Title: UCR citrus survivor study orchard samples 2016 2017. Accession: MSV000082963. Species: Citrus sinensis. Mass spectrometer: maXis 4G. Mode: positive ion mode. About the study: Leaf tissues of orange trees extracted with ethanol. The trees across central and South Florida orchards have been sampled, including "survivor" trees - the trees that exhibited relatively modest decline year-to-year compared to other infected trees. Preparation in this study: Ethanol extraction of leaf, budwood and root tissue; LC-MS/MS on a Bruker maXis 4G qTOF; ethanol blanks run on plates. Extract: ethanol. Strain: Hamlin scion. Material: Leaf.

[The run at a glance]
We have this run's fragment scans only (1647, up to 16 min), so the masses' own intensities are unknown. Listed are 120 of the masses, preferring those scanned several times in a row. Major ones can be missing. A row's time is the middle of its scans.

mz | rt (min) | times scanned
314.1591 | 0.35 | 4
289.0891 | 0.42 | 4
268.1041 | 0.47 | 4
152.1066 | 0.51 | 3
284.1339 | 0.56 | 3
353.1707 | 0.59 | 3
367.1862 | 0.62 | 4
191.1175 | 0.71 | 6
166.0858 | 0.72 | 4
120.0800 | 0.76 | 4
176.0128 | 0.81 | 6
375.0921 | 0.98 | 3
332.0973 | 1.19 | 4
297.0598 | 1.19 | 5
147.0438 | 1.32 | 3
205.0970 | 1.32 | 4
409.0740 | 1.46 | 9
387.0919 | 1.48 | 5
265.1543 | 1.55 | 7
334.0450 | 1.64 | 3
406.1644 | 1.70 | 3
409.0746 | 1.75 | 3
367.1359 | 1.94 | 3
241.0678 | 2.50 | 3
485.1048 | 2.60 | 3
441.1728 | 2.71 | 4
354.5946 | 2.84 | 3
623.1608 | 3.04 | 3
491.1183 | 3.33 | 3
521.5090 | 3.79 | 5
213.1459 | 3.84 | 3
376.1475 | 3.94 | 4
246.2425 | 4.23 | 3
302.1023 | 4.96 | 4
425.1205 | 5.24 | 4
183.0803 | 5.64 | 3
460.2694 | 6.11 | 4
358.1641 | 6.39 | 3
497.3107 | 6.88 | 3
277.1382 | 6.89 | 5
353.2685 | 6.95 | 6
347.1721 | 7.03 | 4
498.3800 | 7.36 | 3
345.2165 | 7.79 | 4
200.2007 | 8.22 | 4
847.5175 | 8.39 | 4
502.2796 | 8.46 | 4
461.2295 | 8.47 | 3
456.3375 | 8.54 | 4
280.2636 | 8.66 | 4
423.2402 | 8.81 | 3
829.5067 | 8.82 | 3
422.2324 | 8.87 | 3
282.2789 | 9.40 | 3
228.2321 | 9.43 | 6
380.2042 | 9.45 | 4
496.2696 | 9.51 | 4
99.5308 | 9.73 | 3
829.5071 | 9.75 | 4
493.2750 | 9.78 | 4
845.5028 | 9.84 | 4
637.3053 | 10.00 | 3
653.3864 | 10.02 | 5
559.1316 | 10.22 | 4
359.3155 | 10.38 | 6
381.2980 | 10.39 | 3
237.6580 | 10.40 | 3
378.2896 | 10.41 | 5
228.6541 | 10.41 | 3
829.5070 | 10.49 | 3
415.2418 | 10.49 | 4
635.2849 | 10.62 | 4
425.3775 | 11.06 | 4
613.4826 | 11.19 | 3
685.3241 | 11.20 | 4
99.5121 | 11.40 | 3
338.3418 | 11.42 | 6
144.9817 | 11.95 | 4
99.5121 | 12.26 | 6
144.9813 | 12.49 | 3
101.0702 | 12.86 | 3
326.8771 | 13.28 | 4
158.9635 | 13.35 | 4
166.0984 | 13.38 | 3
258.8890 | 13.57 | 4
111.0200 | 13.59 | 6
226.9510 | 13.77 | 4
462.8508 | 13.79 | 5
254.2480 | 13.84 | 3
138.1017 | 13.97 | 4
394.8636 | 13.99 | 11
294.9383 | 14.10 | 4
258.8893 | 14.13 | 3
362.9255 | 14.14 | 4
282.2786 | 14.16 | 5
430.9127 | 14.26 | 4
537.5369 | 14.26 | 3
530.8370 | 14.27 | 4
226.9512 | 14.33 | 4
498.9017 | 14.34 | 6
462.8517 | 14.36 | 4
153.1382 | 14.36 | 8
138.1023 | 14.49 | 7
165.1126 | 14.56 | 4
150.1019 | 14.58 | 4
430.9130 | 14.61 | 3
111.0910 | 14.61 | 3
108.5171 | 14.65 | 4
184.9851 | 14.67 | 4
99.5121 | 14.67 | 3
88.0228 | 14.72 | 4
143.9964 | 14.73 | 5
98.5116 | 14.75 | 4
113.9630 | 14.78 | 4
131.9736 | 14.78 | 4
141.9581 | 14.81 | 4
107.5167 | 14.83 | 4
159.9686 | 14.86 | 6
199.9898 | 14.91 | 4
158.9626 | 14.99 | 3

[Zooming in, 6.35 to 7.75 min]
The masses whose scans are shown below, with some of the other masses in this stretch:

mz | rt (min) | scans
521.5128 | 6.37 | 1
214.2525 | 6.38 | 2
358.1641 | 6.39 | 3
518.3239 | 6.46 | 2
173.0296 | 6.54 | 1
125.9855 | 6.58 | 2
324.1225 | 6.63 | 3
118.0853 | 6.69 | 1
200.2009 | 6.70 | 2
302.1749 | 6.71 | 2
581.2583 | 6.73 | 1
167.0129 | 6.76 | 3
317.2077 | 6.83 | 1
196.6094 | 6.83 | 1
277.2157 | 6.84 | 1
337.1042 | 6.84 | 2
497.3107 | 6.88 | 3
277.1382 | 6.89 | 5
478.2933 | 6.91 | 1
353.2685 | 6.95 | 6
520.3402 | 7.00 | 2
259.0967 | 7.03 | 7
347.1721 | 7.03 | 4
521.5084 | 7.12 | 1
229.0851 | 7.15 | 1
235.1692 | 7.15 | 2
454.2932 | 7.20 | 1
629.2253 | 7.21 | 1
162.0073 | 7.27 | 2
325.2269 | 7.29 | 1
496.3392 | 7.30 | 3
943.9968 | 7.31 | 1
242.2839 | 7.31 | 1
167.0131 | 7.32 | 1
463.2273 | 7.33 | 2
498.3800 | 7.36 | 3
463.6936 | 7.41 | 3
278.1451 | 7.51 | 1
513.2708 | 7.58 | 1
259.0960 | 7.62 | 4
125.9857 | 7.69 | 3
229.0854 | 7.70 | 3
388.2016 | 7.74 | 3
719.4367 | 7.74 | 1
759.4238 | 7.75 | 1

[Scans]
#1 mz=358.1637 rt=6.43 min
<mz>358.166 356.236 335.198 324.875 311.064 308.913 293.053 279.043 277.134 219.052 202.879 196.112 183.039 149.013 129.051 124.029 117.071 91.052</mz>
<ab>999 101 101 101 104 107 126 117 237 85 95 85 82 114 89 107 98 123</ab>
Ion formula probably C20H24NO5+. This scan alone may not settle the call. Much of the strong signal is not assigned to this ion.

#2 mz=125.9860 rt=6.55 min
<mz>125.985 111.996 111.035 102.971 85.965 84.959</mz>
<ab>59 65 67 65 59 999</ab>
Probably not a sample metabolite as such: calcium adduct ion, CaC3H4NO2+. (p = 0.85)

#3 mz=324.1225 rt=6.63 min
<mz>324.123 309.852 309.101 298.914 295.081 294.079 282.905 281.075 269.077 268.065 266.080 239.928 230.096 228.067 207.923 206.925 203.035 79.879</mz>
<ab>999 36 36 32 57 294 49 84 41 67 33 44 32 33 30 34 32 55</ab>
Ion formula probably C19H18NO4+.

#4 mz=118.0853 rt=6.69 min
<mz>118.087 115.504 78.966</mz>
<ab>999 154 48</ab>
Ion formula C5H12NO2+; adduct and structure open. This scan alone may not settle the call.

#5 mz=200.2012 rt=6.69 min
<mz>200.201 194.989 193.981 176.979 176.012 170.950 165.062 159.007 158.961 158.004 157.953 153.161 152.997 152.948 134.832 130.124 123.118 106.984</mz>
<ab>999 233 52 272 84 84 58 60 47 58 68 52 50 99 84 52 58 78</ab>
Ion formula probably C12H26NO+. This scan alone may not settle the call.

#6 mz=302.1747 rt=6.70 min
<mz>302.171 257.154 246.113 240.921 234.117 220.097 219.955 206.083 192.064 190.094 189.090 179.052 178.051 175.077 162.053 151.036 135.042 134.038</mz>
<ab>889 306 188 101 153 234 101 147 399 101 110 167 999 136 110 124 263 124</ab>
Losses from the precursor: CH3NO to 257.154, C4H8 to 246.113. Ranked ion formulas (unconfirmed): C18H24NO3+, score 0.61. Top candidate: [M+H]+ of C18H23NO3. Under C18H24NO3+: assigned product ions: 257.154 C17H21O2+, 246.113 C14H16NO3+, 220.097 C12H14NO3+, 192.064 C10H10NO3+, 189.090 C12H13O2+, 178.051 C9H8NO3+, 162.053 C9H8NO2+.

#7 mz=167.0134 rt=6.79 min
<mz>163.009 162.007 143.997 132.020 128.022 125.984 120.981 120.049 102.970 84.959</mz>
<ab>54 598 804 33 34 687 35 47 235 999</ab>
Likely inorganic or metal-containing ion. (p = 0.80)

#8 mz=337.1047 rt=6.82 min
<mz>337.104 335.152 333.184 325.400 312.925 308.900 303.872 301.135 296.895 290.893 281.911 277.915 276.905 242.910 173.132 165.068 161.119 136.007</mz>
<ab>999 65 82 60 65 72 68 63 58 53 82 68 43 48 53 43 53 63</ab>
Ion formula probably C18H18NaO5+. Another ion of the same compound would help confirm this.

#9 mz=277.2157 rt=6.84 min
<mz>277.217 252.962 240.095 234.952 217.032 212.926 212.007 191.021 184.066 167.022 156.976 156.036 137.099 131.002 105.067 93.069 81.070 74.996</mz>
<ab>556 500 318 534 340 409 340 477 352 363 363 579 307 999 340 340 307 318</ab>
Ion formula probably C18H29O2+. This scan alone may not settle the call.

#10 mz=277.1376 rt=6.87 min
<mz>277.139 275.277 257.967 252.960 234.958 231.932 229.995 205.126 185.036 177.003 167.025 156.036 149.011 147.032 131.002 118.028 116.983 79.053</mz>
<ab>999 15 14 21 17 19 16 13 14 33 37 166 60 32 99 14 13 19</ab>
Unassigned.

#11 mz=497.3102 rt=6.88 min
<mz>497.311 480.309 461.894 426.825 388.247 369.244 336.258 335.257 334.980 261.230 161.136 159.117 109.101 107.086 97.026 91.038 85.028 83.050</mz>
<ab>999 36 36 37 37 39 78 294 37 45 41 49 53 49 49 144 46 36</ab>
Ion formula probably C27H45O8+. (p = 0.87).
Assigned peaks:
- 497.311: precursor
- 369.244: C24H33O3+
- 335.257: C21H35O3+
- 159.117: C12H15+
- 109.101: C8H13+
- 107.086: C8H11+
- 91.038: C3H7O3+
- 85.028: C4H5O2+
- 83.050: C5H7O+

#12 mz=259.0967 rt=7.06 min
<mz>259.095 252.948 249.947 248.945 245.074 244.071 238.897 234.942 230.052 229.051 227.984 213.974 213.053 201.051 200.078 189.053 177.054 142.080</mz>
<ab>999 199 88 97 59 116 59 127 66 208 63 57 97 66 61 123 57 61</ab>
Ion formula probably C15H15O4+.

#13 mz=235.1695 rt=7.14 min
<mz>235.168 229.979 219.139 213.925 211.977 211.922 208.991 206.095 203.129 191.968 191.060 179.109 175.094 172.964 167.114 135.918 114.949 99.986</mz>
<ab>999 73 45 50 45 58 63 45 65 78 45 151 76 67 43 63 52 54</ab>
Ion formula C15H23O2+; adduct and structure open. This scan alone may not settle the call.

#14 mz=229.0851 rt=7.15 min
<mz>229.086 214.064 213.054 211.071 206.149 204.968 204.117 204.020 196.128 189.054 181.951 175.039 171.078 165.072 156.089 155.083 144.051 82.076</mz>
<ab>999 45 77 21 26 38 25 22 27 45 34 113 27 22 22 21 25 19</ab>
Ion formula C14H13O3+; adduct and structure open.

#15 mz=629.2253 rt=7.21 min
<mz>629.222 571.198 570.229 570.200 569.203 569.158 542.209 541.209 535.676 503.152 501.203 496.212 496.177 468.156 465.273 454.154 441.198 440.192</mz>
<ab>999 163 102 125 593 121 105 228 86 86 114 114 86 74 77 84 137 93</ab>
Ion formula probably C30H38NaO13+. This scan alone may not settle the call.

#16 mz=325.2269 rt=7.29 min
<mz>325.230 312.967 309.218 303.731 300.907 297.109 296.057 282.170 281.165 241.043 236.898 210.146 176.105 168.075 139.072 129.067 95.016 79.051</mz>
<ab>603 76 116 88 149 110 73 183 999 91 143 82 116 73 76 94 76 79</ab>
Ion formula probably C21H29N2O+. (p = 0.75). Class: Benzene and substituted derivatives.
Assigned peaks:
- 325.230: precursor
- 281.165: C18H21N2O+ (C3H8 lost)
- 176.105: C11H14NO+

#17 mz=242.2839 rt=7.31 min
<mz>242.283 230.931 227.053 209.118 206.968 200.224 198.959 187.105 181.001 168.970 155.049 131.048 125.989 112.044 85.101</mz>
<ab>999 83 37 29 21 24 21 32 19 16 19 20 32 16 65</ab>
Ion formula probably C16H36N+.

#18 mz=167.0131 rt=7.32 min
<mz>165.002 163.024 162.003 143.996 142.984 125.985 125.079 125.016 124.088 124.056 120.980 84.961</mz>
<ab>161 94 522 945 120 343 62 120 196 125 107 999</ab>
Likely inorganic or metal-containing ion. This scan alone may not settle the call. (p = 0.60)

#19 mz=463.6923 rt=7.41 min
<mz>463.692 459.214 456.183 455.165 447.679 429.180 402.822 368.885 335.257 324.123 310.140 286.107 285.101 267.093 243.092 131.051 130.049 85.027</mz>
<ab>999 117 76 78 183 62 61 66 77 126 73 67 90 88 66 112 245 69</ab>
No annotation.

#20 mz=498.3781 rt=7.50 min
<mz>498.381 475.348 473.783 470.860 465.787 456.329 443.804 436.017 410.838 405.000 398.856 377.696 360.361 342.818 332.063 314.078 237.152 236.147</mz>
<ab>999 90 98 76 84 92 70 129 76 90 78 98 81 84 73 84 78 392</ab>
Ion formula probably C28H52NO6+.

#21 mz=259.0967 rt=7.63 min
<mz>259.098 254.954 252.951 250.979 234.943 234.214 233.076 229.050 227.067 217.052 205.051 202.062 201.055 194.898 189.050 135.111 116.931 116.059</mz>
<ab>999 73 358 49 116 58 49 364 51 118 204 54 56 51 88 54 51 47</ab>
Likely formula C15H14O4 ([M+H]+, ion C15H15O4+).

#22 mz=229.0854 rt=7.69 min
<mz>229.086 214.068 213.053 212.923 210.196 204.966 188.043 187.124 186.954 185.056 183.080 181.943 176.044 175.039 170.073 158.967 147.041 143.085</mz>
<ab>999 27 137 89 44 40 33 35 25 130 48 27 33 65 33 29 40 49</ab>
Ion formula C14H13O3+; adduct and structure open.

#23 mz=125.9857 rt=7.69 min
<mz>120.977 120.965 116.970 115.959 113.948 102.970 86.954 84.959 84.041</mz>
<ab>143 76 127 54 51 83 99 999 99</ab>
Likely inorganic or metal-containing ion. (p = 0.80)

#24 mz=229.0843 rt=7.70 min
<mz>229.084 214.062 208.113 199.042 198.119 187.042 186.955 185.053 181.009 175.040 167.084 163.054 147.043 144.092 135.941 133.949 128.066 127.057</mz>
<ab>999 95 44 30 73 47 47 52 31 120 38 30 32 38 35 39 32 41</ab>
Ion formula C14H13O3+; adduct and structure open. This scan alone may not settle the call.

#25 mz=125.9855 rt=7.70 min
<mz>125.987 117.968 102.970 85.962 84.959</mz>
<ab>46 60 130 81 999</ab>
Probably not a sample metabolite as such: calcium adduct ion, CaC3H4NO2+. (p = 0.65)

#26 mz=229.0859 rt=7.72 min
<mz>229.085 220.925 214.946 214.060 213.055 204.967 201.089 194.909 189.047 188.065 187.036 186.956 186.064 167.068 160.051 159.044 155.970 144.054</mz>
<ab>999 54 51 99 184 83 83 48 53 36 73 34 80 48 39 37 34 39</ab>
Likely formula C14H12O3 ([M+H]+, ion C14H13O3+).

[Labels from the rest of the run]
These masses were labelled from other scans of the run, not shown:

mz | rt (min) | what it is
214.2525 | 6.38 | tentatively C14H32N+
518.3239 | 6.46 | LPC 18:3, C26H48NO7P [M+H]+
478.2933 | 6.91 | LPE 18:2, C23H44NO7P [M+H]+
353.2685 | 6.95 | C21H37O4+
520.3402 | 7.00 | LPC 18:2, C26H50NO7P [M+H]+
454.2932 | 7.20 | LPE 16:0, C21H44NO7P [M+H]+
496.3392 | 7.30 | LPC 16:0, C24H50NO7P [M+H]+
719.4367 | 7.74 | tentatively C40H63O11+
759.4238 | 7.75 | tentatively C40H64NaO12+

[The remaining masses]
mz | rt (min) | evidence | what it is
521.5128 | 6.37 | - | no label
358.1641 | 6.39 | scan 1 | tentatively C20H24NO5+ (the spectrum may be mixed)
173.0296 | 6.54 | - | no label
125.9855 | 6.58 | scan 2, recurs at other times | probably a calcium adduct ion (perhaps background, or a peak's tail)
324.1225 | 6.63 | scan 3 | tentatively C19H18NO4+
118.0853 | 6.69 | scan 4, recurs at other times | probably C5H12NO2+ (perhaps background, or a peak's tail)
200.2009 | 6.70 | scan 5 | tentatively C12H26NO+
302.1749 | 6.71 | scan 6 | no label
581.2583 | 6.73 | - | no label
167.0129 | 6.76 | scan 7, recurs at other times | probably an inorganic or metal-containing ion (perhaps background, or a peak's tail)
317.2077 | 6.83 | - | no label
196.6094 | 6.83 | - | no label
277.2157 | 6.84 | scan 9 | tentatively C18H29O2+
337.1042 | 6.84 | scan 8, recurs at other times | tentatively C18H18NaO5+ (perhaps background, or a peak's tail)
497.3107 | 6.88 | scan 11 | tentatively C27H45O8+
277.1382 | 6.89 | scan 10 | no label
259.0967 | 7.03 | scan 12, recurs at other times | tentatively C15H15O4+ (perhaps background, or a peak's tail)
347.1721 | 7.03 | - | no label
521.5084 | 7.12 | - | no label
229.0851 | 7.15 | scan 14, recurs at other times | probably C14H13O3+ (perhaps background, or a peak's tail)
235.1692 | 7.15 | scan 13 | probably C15H23O2+
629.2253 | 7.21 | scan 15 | tentatively C30H38NaO13+
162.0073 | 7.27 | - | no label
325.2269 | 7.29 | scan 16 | tentatively C21H29N2O+
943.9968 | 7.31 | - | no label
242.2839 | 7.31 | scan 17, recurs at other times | tentatively C16H36N+ (perhaps background, or a peak's tail)
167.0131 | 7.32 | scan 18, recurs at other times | probably an inorganic or metal-containing ion (perhaps background, or a peak's tail)
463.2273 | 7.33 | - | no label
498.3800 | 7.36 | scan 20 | tentatively C28H52NO6+
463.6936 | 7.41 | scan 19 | no label
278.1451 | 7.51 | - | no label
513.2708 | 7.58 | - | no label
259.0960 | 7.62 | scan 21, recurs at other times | probably C15H14O4 [M+H]+ (perhaps background, or a peak's tail)
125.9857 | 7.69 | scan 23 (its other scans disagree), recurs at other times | probably an inorganic or metal-containing ion (perhaps background, or a peak's tail)
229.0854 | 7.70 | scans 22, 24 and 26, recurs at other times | probably C14H12O3 [M+H]+ (perhaps background, or a peak's tail)
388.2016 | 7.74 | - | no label